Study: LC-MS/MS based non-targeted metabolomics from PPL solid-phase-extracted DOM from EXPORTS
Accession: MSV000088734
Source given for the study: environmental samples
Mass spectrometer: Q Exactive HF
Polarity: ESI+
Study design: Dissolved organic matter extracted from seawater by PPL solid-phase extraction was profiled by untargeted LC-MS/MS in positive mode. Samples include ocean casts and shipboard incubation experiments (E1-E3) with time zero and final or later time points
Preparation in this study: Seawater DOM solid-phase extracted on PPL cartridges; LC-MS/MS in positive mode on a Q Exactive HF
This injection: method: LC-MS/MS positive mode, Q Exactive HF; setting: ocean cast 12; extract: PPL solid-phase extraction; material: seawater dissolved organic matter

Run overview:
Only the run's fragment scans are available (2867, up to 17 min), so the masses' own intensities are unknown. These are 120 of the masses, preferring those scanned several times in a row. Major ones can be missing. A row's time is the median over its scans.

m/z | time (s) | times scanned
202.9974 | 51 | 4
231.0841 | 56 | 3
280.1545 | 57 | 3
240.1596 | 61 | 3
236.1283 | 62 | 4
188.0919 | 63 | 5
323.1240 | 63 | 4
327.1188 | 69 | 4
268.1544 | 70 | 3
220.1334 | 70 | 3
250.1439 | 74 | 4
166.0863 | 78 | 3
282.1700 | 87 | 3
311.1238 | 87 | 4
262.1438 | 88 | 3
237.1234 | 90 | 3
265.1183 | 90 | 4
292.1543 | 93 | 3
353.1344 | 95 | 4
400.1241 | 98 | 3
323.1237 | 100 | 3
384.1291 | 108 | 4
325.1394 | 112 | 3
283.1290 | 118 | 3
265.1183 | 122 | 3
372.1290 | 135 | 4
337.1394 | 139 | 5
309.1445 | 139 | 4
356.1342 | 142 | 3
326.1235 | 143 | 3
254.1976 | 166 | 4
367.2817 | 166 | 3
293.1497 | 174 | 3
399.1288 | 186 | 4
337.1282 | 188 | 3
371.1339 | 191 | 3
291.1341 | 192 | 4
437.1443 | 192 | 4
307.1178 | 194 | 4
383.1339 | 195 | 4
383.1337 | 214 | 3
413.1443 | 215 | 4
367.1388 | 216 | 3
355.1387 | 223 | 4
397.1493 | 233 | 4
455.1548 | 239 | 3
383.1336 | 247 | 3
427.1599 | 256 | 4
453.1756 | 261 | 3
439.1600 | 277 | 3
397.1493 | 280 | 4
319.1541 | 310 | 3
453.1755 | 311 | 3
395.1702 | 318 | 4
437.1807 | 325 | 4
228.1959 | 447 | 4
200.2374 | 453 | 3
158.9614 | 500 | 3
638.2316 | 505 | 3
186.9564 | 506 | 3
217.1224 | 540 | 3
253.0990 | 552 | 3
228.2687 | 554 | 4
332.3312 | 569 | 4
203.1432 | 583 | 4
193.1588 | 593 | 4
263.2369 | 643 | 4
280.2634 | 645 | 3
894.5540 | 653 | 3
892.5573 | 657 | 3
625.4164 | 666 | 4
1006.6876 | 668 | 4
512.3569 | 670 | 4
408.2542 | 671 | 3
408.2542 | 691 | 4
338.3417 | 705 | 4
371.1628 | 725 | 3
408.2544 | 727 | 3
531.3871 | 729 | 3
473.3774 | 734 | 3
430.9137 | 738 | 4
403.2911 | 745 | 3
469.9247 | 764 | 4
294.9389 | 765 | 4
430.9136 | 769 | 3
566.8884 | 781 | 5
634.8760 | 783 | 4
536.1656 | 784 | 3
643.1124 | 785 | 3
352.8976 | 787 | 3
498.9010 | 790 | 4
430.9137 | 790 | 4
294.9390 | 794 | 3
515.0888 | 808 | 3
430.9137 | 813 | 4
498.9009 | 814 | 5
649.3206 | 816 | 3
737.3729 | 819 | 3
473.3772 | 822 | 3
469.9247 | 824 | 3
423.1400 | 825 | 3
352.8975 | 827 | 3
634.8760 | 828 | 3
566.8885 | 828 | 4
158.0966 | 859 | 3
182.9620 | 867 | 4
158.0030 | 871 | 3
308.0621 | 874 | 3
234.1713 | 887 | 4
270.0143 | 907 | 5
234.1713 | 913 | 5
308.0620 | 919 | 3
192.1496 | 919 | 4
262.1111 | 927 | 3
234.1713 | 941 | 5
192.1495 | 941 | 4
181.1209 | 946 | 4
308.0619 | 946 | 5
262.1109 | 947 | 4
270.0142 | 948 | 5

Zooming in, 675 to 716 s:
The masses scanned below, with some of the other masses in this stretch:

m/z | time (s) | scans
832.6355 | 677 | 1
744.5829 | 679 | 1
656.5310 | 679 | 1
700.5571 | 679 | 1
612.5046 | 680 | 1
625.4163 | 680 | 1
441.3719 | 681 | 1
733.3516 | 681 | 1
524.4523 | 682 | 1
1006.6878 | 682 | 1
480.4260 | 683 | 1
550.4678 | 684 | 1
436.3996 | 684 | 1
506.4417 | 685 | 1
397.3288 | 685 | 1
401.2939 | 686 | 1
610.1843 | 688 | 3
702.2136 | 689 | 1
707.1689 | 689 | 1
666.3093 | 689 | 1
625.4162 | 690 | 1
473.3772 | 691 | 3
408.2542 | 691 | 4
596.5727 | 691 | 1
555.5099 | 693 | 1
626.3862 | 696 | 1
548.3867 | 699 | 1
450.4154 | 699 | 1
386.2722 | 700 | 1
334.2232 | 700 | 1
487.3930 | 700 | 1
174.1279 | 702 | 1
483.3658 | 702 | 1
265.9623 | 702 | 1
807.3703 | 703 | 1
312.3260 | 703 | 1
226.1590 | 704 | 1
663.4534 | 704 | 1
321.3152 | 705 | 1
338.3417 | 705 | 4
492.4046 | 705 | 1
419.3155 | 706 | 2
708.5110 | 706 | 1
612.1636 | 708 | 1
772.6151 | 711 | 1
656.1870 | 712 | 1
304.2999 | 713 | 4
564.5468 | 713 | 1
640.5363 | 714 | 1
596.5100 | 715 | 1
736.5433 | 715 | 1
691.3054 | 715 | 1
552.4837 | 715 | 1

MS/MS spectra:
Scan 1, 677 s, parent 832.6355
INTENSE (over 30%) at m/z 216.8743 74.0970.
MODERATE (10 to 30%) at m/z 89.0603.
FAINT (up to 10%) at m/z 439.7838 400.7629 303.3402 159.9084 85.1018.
Ion formula C42H90NO14+; adduct and structure open. This scan alone may not settle the call.
Fragment ions:
- m/z 89.0603 C4H9O2+
- m/z 85.1018 C6H13+

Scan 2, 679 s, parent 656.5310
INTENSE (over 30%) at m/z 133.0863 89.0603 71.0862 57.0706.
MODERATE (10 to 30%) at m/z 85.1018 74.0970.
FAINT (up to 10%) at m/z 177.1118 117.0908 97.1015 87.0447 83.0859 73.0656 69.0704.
Likely CCCCCCCCCCCCCCCCOCCOCCOCCOCCOCCOCCOCCOCCOCCO or a close isomer (C34H70O10, [M+NH4]+).
Fragment ions:
- m/z 117.0908 C6H13O2+
- m/z 97.1015 C7H13+
- m/z 87.0447 C4H7O2+
- m/z 85.1018 C6H13+
- m/z 83.0859 C6H11+
- m/z 73.0656 C4H9O+
- m/z 71.0862 C5H11+
- m/z 69.0704 C5H9+
- m/z 57.0706 C4H9+

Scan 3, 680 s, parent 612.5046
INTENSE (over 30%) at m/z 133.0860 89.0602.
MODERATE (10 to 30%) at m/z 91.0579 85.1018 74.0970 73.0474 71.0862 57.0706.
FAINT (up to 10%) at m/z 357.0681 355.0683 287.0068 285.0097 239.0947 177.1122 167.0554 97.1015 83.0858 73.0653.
[M+NH4]+ of C32H66O9; a weak lead is CCCCCCCCCCCCOCCOCCOCCOCCOCCOCCOCCOCCOCCCC or something close to it.
Fragment ions:
- m/z 167.0554 C5H11O6+
- m/z 97.1015 C7H13+
- m/z 85.1018 C6H13+
- m/z 83.0858 C6H11+
- m/z 73.0653 C4H9O+
- m/z 71.0862 C5H11+
- m/z 57.0706 C4H9+

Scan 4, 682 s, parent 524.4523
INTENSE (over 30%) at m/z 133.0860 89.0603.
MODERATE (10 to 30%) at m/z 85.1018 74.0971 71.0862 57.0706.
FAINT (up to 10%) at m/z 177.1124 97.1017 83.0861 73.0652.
[M+NH4]+ of C28H58O7; a weak lead is CCCCCCCCCCCCCCCCOCCOCCOCCOCCOCCOCCO or something close to it. Likely class: Organooxygen compounds.
Fragment ions:
- m/z 97.1017 C7H13+
- m/z 85.1018 C6H13+
- m/z 83.0861 C6H11+
- m/z 73.0652 C4H9O+
- m/z 71.0862 C5H11+
- m/z 57.0706 C4H9+

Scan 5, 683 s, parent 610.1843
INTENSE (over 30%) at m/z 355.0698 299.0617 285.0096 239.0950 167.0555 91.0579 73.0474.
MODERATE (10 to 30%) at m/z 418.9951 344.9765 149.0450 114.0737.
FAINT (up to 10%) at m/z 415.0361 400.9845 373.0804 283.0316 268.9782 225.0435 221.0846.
Likely siloxane background ion.

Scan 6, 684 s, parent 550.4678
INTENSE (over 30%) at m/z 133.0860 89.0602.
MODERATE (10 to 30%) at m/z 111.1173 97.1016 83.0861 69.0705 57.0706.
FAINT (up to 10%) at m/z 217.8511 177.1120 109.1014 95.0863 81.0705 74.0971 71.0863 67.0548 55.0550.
[M+NH4]+ of C30H60O7; a weak lead is CCCCCCCCC=CCCCCCCCCOCCOCCOCCOCCOCCOCCO or something close to it.
Fragment ions:
- m/z 111.1173 C8H15+
- m/z 109.1014 C8H13+
- m/z 97.1016 C7H13+
- m/z 95.0863 C7H11+
- m/z 83.0861 C6H11+
- m/z 81.0705 C6H9+
- m/z 71.0863 C5H11+
- m/z 69.0705 C5H9+
- m/z 67.0548 C5H7+
- m/z 57.0706 C4H9+
- m/z 55.0550 C4H7+

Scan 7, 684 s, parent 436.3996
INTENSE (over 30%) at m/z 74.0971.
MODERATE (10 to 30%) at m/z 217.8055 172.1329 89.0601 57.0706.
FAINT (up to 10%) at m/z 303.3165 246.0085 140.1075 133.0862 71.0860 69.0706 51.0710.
Tentative composition C24H54NO5+. Likely class: Organooxygen compounds.
Fragment ions:
- m/z 172.1329 C9H18NO2+
- m/z 71.0860 C5H11+
- m/z 69.0706 C5H9+
- m/z 57.0706 C4H9+

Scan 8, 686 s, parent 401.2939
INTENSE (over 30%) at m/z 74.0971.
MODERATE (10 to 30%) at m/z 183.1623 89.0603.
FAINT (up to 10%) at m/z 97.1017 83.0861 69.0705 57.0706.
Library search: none. No confident formula. Fragments with one fitting formula: 89.0603 C4H9O2+, 83.0861 C6H11+, 74.0971 C4H12N+, 69.0705 C5H9+. Often a marker: 89.0603 (polyethylene glycol unit); isomers are possible.

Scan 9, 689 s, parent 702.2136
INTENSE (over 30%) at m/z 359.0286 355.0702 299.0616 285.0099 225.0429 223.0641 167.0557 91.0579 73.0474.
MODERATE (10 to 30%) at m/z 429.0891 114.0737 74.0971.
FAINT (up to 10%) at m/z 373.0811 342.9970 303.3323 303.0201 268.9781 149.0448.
Likely siloxane background ion.

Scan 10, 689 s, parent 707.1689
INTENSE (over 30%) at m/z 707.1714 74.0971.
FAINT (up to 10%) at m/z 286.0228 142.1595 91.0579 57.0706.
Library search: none. No confident formula. Fragments with one fitting formula: 142.1595 C9H20N+, 74.0971 C4H12N+.

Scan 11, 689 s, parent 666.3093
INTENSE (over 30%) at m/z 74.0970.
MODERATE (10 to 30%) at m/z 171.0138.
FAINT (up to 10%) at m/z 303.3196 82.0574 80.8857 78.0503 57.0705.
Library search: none. Tentative formulas, best first: C26H53NO16P+, score 0.09. Fragments with one fitting formula: 74.0970 C4H12N+.

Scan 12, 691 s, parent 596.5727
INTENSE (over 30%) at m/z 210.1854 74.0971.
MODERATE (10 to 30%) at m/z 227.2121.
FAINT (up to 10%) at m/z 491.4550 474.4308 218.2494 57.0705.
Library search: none. Tentative formulas, best first: C36H74N3O3+, score 0.26. Fragments with one fitting formula: 74.0971 C4H12N+.

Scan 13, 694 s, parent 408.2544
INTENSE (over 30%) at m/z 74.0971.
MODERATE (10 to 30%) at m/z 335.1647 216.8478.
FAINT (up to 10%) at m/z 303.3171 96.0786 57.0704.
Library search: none. Tentative formulas, best first: C26H34NO3+, score 0.30. Fragments with one fitting formula: 74.0971 C4H12N+, 57.0704 C4H9+.

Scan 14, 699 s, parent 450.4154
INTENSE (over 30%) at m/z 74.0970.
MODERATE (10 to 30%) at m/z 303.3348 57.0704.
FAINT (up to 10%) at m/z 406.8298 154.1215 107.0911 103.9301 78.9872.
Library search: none. No confident formula. Fragments with one fitting formula: 74.0970 C4H12N+, 57.0704 C4H9+.

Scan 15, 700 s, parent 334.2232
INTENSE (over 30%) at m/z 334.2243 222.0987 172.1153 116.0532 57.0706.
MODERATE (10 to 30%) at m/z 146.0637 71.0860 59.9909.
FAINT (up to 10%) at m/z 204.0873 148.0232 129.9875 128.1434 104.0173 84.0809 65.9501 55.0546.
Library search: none. No confident formula. Fragments with one fitting formula: 128.1434 C8H18N+, 84.0809 C5H10N+, 71.0860 C5H11+, 55.0546 C4H7+.

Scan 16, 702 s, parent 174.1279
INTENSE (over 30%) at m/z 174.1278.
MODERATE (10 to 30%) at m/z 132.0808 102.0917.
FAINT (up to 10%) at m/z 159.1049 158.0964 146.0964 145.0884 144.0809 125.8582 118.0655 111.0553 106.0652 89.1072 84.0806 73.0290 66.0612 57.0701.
Likely 2,2,4-Trimethyl-1,2-dihydroquinoline, CC1=CC(C)(C)Nc2ccccc21 (C12H15N, [M+H]+). Likely class: Quinolines and derivatives.
Fragment ions:
- m/z 174.1278 precursor
- m/z 159.1049 C11H13N+•
- m/z 158.0964 C11H12N+ loss of CH4
- m/z 146.0964 C10H12N+ loss of C2H4
- m/z 145.0884 C10H11N+•
- m/z 144.0809 C10H10N+ loss of C2H6
- m/z 132.0808 C9H10N+ loss of C3H6
- m/z 118.0655 C8H8N+ loss of C4H8
- m/z 106.0652 C7H8N+ loss of C5H8
- m/z 84.0806 C5H10N+ loss of C7H6
- m/z 57.0701 C4H9+
Candidates for C12H15N [M+H]+, with the chance of each:
- 2,2,4-Trimethyl-1,2-dihydroquinoline, CC1=CC(C)(C)Nc2ccccc21: 76%
- other: 24%

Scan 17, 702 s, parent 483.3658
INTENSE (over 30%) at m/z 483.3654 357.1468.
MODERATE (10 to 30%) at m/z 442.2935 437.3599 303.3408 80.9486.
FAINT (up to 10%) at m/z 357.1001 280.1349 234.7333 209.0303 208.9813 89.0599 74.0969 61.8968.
Tentative composition C26H52NaO6+.

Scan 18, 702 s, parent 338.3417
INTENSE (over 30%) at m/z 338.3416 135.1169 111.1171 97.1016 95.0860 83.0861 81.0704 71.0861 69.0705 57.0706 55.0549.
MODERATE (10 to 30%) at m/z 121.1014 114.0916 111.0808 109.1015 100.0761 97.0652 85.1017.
Ion C22H44NO+, likely [M+H]+ of C22H43NO; structure open.
Fragment ions:
- m/z 338.3416 precursor
- m/z 135.1169 C10H15+
- m/z 121.1014 C9H13+
- m/z 114.0916 C6H12NO+
- m/z 111.1171 C8H15+
- m/z 111.0808 C7H11O+
- m/z 109.1015 C8H13+
- m/z 100.0761 C5H10NO+
- m/z 97.1016 C7H13+
- m/z 97.0652 C6H9O+
- m/z 95.0860 C7H11+
- m/z 85.1017 C6H13+
- m/z 83.0861 C6H11+
- m/z 81.0704 C6H9+
- m/z 71.0861 C5H11+
- m/z 69.0705 C5H9+
- m/z 57.0706 C4H9+
- m/z 55.0549 C4H7+

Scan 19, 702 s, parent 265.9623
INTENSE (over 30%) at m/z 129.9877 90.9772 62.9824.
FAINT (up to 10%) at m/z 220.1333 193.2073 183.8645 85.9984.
Likely inorganic or metal-containing ion.

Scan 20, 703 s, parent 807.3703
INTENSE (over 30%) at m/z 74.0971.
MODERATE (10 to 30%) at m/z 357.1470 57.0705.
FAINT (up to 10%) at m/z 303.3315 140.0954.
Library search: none. No confident formula. Fragments with one fitting formula: 74.0971 C4H12N+, 57.0705 C4H9+.

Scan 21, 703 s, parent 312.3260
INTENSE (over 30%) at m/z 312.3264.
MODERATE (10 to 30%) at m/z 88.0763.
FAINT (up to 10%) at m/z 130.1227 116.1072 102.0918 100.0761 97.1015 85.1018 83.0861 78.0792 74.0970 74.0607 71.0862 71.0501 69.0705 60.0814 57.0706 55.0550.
[M+H]+ of C20H41NO; a weak lead is Icosanamide, CCCCCCCCCCCCCCCCCCCC(N)=O or something close to it. Likely class: Fatty Acyls.
Fragment ions:
- m/z 312.3264 precursor
- m/z 130.1227 C7H16NO+
- m/z 116.1072 C6H14NO+
- m/z 102.0918 C5H12NO+
- m/z 100.0761 C5H10NO+
- m/z 97.1015 C7H13+
- m/z 88.0763 C4H10NO+
- m/z 85.1018 C6H13+
- m/z 83.0861 C6H11+
- m/z 74.0970 C4H12N+
- m/z 74.0607 C3H8NO+
- m/z 71.0862 C5H11+
- m/z 71.0501 C4H7O+
- m/z 69.0705 C5H9+
- m/z 60.0814 C3H10N+
- m/z 57.0706 C4H9+
- m/z 55.0550 C4H7+
Candidates for C20H41NO [M+H]+, with the chance of each:
- Icosanamide, CCCCCCCCCCCCCCCCCCCC(N)=O: 35%
- other: 65%

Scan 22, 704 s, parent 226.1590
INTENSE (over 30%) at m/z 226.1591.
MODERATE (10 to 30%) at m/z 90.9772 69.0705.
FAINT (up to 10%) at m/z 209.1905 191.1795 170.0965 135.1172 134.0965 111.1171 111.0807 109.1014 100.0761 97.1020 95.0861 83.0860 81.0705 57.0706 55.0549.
Tentative composition C16H20N+. This spectrum alone may not be enough to confirm it.
Fragment ions:
- m/z 226.1591 precursor
- m/z 170.0965 C12H12N+ loss of C4H8
- m/z 135.1172 C10H15+ loss of C6H5N
- m/z 134.0965 C9H12N+ loss of C7H8
- m/z 111.1171 C8H15+
- m/z 109.1014 C8H13+
- m/z 97.1020 C7H13+
- m/z 95.0861 C7H11+
- m/z 83.0860 C6H11+
- m/z 81.0705 C6H9+
- m/z 69.0705 C5H9+
- m/z 57.0706 C4H9+
- m/z 55.0549 C4H7+

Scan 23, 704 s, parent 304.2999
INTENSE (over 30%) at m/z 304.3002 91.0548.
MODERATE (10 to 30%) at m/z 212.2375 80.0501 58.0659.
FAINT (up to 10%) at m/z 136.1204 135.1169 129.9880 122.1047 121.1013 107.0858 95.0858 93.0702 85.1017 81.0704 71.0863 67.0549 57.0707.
[M]+ of C21H38N; a weak lead is Benzododecinium, CCCCCCCCCCCC[N+](C)(C)Cc1ccccc1 or something close to it.
Fragment ions:
- m/z 304.3002 precursor
- m/z 212.2375 C14H30N+ loss of C7H8
- m/z 135.1169 C10H15+
- m/z 121.1013 C9H13+
- m/z 107.0858 C8H11+
- m/z 95.0858 C7H11+
- m/z 93.0702 C7H9+
- m/z 91.0548 C7H7+
- m/z 85.1017 C6H13+
- m/z 81.0704 C6H9+
- m/z 80.0501 C5H6N+
- m/z 71.0863 C5H11+
- m/z 67.0549 C5H7+
- m/z 58.0659 C3H8N+
- m/z 57.0707 C4H9+

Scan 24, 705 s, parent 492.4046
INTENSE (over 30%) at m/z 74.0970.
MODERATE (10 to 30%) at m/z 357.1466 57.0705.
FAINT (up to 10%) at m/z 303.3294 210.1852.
Tentative composition C30H54NO4+. This scan alone may not settle the call.
Fragment ions:
- m/z 210.1852 C13H24NO+
- m/z 57.0705 C4H9+

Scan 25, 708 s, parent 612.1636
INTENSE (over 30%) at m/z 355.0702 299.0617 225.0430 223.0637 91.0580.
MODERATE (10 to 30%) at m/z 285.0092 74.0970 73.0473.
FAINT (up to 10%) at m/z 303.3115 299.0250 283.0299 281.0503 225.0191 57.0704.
Likely siloxane background ion.

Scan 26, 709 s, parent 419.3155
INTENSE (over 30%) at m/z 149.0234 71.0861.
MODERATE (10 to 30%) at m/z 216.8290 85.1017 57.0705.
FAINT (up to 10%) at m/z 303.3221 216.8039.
Ion C26H43O4+, likely [M+H]+ of C26H42O4; structure open. Likely class: Benzene and substituted derivatives.
Fragment ions:
- m/z 149.0234 C8H5O3+
- m/z 85.1017 C6H13+
- m/z 71.0861 C5H11+
- m/z 57.0705 C4H9+

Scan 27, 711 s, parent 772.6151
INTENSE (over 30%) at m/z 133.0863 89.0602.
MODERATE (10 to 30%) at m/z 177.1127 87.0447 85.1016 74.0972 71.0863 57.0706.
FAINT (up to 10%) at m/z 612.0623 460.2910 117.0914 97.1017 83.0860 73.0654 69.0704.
[M+NH4]+ of C40H82O12; a weak lead is CCCCCCCCCCCCCCCCCCOCCOCCOCCOCCOCCOCCOCCOCCOCCOCCOCCO or something close to it.
Fragment ions:
- m/z 177.1127 C8H17O4+
- m/z 133.0863 C6H13O3+
- m/z 117.0914 C6H13O2+
- m/z 97.1017 C7H13+
- m/z 89.0602 C4H9O2+
- m/z 87.0447 C4H7O2+
- m/z 85.1016 C6H13+
- m/z 83.0860 C6H11+
- m/z 73.0654 C4H9O+
- m/z 71.0863 C5H11+
- m/z 69.0704 C5H9+
- m/z 57.0706 C4H9+

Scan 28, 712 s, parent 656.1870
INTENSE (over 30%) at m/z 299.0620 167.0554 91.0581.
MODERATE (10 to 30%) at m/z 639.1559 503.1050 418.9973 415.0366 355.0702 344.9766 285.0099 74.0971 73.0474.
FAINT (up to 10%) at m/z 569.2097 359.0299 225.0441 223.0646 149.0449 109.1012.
Likely siloxane background ion.

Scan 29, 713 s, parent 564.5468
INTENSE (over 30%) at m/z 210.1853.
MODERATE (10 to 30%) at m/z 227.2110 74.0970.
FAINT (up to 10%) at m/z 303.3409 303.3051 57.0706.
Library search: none. Tentative formulas, best first: C35H70N3O2+, score 0.30. Fragments with one fitting formula: 74.0970 C4H12N+.

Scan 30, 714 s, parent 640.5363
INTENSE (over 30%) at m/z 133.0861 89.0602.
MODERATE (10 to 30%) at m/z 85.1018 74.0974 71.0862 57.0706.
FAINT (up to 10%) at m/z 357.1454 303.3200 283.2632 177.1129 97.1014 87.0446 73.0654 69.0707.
[M+NH4]+ of C34H70O9; a weak lead is CCCCCCCCCCCCCCCCCCOCCOCCOCCOCCOCCOCCOCCOCCO or something close to it.
Fragment ions:
- m/z 283.2632 C18H35O2+
- m/z 97.1014 C7H13+
- m/z 87.0446 C4H7O2+
- m/z 85.1018 C6H13+
- m/z 73.0654 C4H9O+
- m/z 71.0862 C5H11+
- m/z 69.0707 C5H9+
- m/z 57.0706 C4H9+

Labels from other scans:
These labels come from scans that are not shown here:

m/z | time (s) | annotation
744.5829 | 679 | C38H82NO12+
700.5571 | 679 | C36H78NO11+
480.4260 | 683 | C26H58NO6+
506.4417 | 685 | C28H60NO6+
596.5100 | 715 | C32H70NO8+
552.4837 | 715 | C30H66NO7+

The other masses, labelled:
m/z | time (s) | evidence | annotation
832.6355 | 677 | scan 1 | probably C42H90NO14+
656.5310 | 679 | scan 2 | likely CCCCCCCCCCCCCCCCOCCOCCOCCOCCOCCOCCOCCOCCOCCO or an isomer, C34H70O10 [M+NH4]+, usually a lab contaminant
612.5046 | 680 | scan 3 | tentatively CCCCCCCCCCCCOCCOCCOCCOCCOCCOCCOCCOCCOCCCC or an isomer, C32H66O9 [M+NH4]+, usually a lab contaminant
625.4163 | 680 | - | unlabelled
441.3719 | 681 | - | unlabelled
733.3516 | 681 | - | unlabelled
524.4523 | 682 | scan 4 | tentatively CCCCCCCCCCCCCCCCOCCOCCOCCOCCOCCOCCO or an isomer, C28H58O7 [M+NH4]+, usually a lab contaminant
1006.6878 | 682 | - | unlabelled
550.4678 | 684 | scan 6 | tentatively CCCCCCCCC=CCCCCCCCCOCCOCCOCCOCCOCCOCCO or an isomer, C30H60O7 [M+NH4]+, usually a lab contaminant
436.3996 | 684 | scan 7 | tentatively C24H54NO5+
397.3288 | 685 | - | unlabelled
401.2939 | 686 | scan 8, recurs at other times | unlabelled (perhaps background, or a peak's tail)
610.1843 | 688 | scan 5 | probably a siloxane background ion
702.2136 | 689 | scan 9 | probably a siloxane background ion
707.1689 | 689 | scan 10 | unlabelled
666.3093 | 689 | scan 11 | unlabelled
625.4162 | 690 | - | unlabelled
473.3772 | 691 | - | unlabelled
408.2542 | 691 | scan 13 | unlabelled
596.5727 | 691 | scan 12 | unlabelled
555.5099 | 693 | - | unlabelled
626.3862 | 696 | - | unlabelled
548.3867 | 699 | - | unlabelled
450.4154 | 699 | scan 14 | unlabelled
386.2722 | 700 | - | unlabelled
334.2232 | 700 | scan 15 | unlabelled
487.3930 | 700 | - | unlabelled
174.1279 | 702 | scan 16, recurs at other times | likely 2,2,4-Trimethyl-1,2-dihydroquinoline, C12H15N [M+H]+, usually a lab contaminant (perhaps background, or a peak's tail)
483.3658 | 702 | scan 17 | tentatively C26H52NaO6+
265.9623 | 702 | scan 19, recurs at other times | probably an inorganic or metal-containing ion (perhaps background, or a peak's tail)
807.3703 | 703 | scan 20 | unlabelled
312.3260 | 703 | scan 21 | tentatively Icosanamide or an isomer, C20H41NO [M+H]+
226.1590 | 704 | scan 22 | tentatively C16H20N+
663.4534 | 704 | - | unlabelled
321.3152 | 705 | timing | probably [M+H-NH3]+ of the molecule that gives 338.3417 (C22H43NO)
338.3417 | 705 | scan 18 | probably C22H43NO [M+H]+
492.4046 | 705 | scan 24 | tentatively C30H54NO4+
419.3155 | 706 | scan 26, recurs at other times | probably C26H42O4 [M+H]+ (perhaps background, or a peak's tail)
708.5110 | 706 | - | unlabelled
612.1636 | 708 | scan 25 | probably a siloxane background ion
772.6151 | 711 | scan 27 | tentatively CCCCCCCCCCCCCCCCCCOCCOCCOCCOCCOCCOCCOCCOCCOCCOCCOCCO or an isomer, C40H82O12 [M+NH4]+, usually a lab contaminant
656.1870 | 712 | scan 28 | probably a siloxane background ion
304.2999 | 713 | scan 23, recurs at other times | tentatively Benzododecinium or an isomer, C21H38N [M]+, usually a lab contaminant (perhaps background, or a peak's tail)
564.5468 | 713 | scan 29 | unlabelled
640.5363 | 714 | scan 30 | tentatively CCCCCCCCCCCCCCCCCCOCCOCCOCCOCCOCCOCCOCCOCCO or an isomer, C34H70O9 [M+NH4]+, usually a lab contaminant
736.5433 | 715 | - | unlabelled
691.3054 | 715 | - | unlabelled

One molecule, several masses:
- At 705 s, 2 masses probably come from one molecule, C22H43NO: 338.3417 [M+H]+ and 321.3152 [M+H-NH3]+.